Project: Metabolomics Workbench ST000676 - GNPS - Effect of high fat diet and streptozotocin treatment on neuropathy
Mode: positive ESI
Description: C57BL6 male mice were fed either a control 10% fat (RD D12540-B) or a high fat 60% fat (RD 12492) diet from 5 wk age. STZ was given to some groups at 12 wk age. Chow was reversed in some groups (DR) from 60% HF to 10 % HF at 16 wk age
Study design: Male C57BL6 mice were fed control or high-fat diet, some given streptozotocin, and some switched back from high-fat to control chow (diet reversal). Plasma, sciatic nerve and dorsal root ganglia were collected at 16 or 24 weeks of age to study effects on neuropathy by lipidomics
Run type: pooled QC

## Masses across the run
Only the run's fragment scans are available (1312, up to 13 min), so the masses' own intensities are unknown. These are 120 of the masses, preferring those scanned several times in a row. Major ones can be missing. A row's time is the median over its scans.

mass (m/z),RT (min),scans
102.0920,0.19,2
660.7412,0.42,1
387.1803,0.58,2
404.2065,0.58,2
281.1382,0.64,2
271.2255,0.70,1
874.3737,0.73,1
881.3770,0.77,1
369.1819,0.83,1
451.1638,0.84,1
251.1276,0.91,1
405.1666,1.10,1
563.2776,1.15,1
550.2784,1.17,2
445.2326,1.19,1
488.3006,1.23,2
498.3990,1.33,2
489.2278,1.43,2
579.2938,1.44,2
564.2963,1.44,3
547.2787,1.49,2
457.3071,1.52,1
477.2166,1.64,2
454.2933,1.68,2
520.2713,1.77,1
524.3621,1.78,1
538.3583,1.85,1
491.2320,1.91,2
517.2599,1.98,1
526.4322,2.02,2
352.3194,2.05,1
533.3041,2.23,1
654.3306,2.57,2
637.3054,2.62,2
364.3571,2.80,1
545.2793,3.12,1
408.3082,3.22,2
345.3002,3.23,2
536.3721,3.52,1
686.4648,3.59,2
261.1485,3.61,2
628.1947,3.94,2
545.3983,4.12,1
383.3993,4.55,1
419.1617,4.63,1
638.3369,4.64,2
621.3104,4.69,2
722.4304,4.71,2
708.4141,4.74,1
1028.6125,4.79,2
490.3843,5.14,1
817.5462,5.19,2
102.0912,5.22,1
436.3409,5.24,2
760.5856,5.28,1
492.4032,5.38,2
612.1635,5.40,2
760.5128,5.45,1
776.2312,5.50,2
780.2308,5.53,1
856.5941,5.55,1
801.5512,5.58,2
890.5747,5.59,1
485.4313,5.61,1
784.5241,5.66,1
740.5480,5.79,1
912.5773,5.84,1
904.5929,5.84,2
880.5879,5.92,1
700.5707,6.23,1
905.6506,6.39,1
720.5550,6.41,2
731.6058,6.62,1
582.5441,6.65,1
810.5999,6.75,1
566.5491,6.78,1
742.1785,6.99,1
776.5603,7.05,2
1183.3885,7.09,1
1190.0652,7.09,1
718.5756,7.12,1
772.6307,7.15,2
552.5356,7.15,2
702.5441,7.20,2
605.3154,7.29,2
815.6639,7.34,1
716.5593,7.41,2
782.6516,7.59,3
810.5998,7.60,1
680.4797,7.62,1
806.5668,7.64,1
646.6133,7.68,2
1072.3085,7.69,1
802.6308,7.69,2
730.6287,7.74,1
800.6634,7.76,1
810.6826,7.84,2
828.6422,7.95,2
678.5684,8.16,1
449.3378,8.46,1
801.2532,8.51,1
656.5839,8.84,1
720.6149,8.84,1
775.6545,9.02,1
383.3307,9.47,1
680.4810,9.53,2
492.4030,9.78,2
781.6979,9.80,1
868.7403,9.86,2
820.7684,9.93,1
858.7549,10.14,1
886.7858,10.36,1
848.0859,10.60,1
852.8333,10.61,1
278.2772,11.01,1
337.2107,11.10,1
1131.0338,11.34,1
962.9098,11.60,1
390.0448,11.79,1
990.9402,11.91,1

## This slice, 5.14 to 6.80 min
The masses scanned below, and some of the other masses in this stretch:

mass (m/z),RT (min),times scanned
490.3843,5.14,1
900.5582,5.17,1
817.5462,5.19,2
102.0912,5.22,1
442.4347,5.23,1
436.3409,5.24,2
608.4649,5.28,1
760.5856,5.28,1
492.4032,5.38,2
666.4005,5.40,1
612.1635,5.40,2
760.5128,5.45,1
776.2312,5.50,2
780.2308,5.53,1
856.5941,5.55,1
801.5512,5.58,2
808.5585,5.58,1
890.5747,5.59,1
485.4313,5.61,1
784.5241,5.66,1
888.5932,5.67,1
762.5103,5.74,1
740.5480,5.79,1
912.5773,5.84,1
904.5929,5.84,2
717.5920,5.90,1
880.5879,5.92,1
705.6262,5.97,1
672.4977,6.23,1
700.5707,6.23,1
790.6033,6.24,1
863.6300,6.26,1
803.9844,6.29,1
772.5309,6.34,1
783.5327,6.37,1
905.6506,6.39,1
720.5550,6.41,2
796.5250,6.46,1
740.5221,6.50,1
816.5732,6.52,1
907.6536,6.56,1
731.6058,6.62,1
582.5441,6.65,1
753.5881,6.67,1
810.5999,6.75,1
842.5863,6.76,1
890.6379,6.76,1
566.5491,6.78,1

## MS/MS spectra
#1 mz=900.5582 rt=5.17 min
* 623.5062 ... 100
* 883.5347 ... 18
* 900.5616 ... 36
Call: Ion C47H83NO13P+, likely [M+NH4]+ of C47H79O13P; structure open. Class: Glycerophospholipids.
Peaks: 623.5062 C34H71O9+ | 883.5347 C47H80O13P+ loss of NH3 | 900.5616 C47H83NO13P+ (precursor)

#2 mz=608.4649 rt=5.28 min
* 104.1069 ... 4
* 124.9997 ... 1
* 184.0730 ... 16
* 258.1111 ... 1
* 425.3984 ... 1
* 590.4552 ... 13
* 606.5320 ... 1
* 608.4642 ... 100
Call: Level 3: LPC 24:0 | C32H66NO7P | [M+H]+.
Peaks: 104.1069 C5H14NO+ | 184.0730 C5H15NO4P+ | 425.3984 C27H53O3+ | 590.4552 C32H65NO6P+ loss of H2O | 608.4642 C32H67NO7P+ (precursor)

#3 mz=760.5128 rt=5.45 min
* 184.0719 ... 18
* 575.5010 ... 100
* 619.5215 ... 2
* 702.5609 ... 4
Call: [M+H]+ of PS 34:2, C40H74NO10P.
Peaks: 184.0719 C5H15NO4P+ | 575.5010 C37H67O4+

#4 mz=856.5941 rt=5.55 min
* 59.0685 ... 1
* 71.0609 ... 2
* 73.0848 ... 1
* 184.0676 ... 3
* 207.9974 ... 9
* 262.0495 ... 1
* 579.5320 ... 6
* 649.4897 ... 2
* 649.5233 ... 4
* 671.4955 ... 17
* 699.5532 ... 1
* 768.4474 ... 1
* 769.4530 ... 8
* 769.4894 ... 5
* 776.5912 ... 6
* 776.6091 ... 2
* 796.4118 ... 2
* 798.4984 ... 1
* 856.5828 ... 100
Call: Formula only (level 4): ion C43H87NO13P+; adduct uncertain.
Peaks: 579.5320 C37H71O4+ | 649.4897 C35H69O10+ | 649.5233 C36H73O9+ | 699.5532 C37H80O9P+ | 769.4894 C38H74O13P+ loss of C5H13N | 856.5828 C43H87NO13P+ (precursor)

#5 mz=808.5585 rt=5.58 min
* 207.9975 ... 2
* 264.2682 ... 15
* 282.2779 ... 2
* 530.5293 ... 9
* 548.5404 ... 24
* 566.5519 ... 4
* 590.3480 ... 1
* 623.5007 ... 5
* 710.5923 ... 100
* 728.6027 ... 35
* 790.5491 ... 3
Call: Ion C42H82NO11S+, likely [M+H]+ of C42H81NO11S; structure open. Class: Sphingolipids.
Peaks: 264.2682 C18H34N+ | 530.5293 C36H68NO+ | 548.5404 C36H70NO2+ | 566.5519 C36H72NO3+ | 623.5007 C41H67O4+ | 710.5923 C42H80NO7+ loss of H2O4S | 728.6027 C42H82NO8+ loss of SO3
Ranked candidates for C42H81NO11S [M+H]+: CCCCCCCCCCCCCC=CC(O)C(COC1OC(CO)C(OS(=O)(=O)O)C(O)C1O)NC(=O)CCCCCCCCCCCCCCCCC (23%) | CCCCCC=CC(O)C(COC1OC(CO)C(O)C(OSOOO)C1O)NC(=O)CCCCCCCCCCCCCCCCCCCCCCCCC (4%) | something else (73%)

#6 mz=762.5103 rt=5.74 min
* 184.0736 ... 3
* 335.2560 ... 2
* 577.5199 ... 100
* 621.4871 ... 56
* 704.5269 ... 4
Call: Fragments are those of a phosphatidylethanolamine. Mass fits PE 38:7, C43H72NO8P, as [M+H]+.
Peaks: 577.5199 C37H69O4+ | 621.4871 C41H65O4+

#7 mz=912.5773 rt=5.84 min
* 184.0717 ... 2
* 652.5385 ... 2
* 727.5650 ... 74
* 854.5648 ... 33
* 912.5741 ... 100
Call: Ion C52H83NO10P+, likely [M+H]+ of C52H82NO10P; structure open. Class: Glycerophospholipids.
Peaks: 854.5648 C50H81NO8P+ loss of C2H2O2 | 912.5741 C52H83NO10P+ (precursor)

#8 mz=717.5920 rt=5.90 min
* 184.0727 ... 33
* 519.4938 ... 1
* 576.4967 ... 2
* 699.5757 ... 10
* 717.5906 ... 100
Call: Ion C40H82N2O6P+, likely [M+H]+ of C40H81N2O6P; structure open. Class: Sphingolipids.
Peaks: 184.0727 C5H15NO4P+ | 699.5757 C40H80N2O5P+ loss of H2O | 717.5906 C40H82N2O6P+ (precursor)

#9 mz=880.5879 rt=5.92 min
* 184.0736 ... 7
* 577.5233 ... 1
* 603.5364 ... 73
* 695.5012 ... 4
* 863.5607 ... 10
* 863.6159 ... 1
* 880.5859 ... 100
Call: The ion is C45H87NO13P+. Class: Glycerophospholipids.
Peaks: 184.0736 C5H15NO4P+ | 863.5607 C45H84O13P+ loss of NH3 | 880.5859 C45H87NO13P+ (precursor)

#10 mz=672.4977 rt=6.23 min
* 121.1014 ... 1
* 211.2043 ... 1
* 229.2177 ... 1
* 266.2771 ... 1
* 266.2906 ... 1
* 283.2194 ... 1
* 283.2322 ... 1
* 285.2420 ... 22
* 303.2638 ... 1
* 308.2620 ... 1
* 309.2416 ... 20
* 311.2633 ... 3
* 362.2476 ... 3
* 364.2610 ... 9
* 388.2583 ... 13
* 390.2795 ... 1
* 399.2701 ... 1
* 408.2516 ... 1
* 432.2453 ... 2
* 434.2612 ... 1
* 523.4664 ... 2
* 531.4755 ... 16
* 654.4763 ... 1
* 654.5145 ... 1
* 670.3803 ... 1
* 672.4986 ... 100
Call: Ion C37H71NO7P+, likely [M+H]+ of C37H70NO7P; structure open. Class: Glycerophospholipids.
Peaks: 121.1014 C9H13+ | 285.2420 C17H33O3+ | 309.2416 C19H33O3+ | 362.2476 C25H32NO+ | 388.2583 C20H39NO4P+ | 408.2516 C19H39NO6P+ | 531.4755 C35H63O3+ | 672.4986 C37H71NO7P+ (precursor)

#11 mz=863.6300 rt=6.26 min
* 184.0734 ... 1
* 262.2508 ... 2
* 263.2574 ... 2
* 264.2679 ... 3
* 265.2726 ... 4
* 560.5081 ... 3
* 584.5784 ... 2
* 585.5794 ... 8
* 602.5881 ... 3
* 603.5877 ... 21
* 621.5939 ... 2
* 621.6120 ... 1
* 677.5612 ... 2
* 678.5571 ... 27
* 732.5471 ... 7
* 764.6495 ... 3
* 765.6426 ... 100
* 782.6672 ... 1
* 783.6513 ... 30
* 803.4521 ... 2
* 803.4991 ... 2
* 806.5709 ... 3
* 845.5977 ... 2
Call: Ion formula probably C49H88N2O8P+. Another ion of the same compound would help confirm this.

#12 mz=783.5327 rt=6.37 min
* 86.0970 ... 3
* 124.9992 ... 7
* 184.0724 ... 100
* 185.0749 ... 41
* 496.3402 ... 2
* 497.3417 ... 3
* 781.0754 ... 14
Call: Probably PC 34:6;O, C42H72NO9P, as [M+NH4]+.
Peaks: 124.9992 C2H6O4P+ | 184.0724 C5H15NO4P+

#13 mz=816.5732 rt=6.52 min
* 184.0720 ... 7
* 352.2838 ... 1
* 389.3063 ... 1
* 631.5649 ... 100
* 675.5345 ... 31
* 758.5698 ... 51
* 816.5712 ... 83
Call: [M+H]+ of PS 38:2, C44H82NO10P (rule-based lipid annotation).
Peaks: 631.5649 C41H75O4+ | 758.5698 C42H81NO8P+ loss of C2H2O2 | 816.5712 C44H83NO10P+ (precursor)

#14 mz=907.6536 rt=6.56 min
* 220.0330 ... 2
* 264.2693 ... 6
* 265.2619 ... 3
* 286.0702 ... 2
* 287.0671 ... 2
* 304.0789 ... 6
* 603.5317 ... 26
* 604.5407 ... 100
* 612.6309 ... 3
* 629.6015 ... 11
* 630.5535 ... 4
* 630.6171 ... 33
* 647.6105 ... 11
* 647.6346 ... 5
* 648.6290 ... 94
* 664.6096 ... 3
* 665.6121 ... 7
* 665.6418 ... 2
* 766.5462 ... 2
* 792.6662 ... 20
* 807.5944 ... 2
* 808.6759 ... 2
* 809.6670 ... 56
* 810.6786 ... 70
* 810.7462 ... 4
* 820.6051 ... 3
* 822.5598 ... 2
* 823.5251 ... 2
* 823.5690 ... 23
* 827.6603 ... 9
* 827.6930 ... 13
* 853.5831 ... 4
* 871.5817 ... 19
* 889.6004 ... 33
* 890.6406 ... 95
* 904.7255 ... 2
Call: A weak lead: SHexCer 42:3;O2, C48H89NO11S, [M+NH4]+. What was isolated is the M+2 isotope of that ion.

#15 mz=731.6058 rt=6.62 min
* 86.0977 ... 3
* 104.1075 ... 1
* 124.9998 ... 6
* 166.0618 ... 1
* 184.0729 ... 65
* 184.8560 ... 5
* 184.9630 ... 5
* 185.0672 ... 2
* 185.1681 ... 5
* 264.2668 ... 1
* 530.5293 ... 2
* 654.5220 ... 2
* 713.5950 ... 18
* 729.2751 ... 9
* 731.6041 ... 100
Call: Lipid: SM 36:1;O2 (C41H83N2O6P, [M+H]+). Only the total of carbons and double bonds is known.
Peaks: 124.9998 C2H6O4P+ | 184.0729 C5H15NO4P+ | 713.5950 C41H82N2O5P+ loss of H2O | 731.6041 C41H84N2O6P+ (precursor)

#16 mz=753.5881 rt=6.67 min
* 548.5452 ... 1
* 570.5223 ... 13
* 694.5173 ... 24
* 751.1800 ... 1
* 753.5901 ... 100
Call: Appears at about the same time as scan 15, and the two masses fit one molecule, C41H83N2O6P, as [M+H]+ there and [M+Na]+ here. So this ion is probably C41H83N2NaO6P+.
Peaks: 694.5173 C38H74NNaO6P+ loss of C3H9N | 753.5901 C41H83N2NaO6P+ (precursor)

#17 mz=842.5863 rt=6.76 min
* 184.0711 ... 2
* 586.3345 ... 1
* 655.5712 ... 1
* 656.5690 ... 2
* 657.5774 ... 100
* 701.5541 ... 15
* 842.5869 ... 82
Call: PS 40:3, C46H84NO10P, [M+H]+; phosphatidylserine by its class-specific fragments.
Peaks: 657.5774 C43H77O4+ | 842.5869 C46H85NO10P+ (precursor)

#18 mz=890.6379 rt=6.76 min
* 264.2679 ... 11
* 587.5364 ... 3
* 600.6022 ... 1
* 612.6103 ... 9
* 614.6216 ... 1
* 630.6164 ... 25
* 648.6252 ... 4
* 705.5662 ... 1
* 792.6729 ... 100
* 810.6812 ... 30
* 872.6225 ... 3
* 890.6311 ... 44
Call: The ion is C48H92NO11S+. Class: Sphingolipids.
Peaks: 264.2679 C18H34N+ | 630.6164 C42H80NO2+ | 792.6729 C48H90NO7+ loss of H2O4S | 810.6812 C48H92NO8+ loss of SO3 | 890.6311 C48H92NO11S+ (precursor)

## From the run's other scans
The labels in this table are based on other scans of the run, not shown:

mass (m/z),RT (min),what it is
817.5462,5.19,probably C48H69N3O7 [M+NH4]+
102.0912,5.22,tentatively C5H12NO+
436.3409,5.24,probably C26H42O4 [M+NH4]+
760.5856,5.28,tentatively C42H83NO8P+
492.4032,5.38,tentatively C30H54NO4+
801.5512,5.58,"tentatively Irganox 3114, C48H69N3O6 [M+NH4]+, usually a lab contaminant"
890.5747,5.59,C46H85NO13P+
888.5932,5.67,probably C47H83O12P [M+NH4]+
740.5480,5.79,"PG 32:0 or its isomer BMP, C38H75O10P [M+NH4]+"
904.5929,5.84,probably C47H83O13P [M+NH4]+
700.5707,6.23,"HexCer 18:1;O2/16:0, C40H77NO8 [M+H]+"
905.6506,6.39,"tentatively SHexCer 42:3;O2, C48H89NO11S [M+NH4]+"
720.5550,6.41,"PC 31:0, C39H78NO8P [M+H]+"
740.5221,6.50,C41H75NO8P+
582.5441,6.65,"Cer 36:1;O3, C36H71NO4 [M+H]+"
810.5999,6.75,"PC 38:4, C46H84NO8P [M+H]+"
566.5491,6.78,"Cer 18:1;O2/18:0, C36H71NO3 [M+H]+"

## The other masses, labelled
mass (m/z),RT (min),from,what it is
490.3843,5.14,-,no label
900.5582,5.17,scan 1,probably C47H79O13P [M+NH4]+
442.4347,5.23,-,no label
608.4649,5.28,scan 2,"LPC 24:0, C32H66NO7P [M+H]+"
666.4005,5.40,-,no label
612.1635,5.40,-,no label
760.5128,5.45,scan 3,"PS 34:2, C40H74NO10P [M+H]+"
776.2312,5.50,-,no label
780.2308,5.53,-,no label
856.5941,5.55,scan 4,C43H87NO13P+
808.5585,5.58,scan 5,probably C42H81NO11S [M+H]+
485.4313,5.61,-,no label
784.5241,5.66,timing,"probably [M+H]+ of the molecule that gives 801.5512 (tentatively Irganox 3114), usually a lab contaminant"
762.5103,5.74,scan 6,"PE 38:7, C43H72NO8P [M+H]+"
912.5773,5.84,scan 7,probably C52H82NO10P [M+H]+
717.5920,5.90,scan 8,probably C40H81N2O6P [M+H]+
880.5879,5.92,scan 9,C45H87NO13P+
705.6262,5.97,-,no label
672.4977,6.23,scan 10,probably C37H70NO7P [M+H]+
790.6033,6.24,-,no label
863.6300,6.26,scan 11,tentatively C49H88N2O8P+
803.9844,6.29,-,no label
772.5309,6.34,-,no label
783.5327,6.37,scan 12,"likely PC 34:6;O, C42H72NO9P [M+NH4]+"
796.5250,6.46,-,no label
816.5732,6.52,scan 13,"PS 38:2, C44H82NO10P [M+H]+"
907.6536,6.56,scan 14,perhaps an isotope peak of C48H93N2O11S+
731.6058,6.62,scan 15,"SM 36:1;O2, C41H83N2O6P [M+H]+"
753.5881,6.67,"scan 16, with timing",probably [M+Na]+ of the molecule that gives 731.6058 (SM 36:1;O2)
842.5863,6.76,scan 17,"PS 40:3, C46H84NO10P [M+H]+"
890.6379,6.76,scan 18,C48H92NO11S+

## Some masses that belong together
- At 5.58 min, 2 masses probably come from one molecule, tentatively Irganox 3114 (C48H69N3O6), usually a lab contaminant: 801.5512 [M+NH4]+ and 784.5241 [M+H]+.
- At 6.62 min, 2 masses probably come from one molecule, SM 36:1;O2 (C41H83N2O6P): 731.6058 [M+H]+ and 753.5881 [M+Na]+.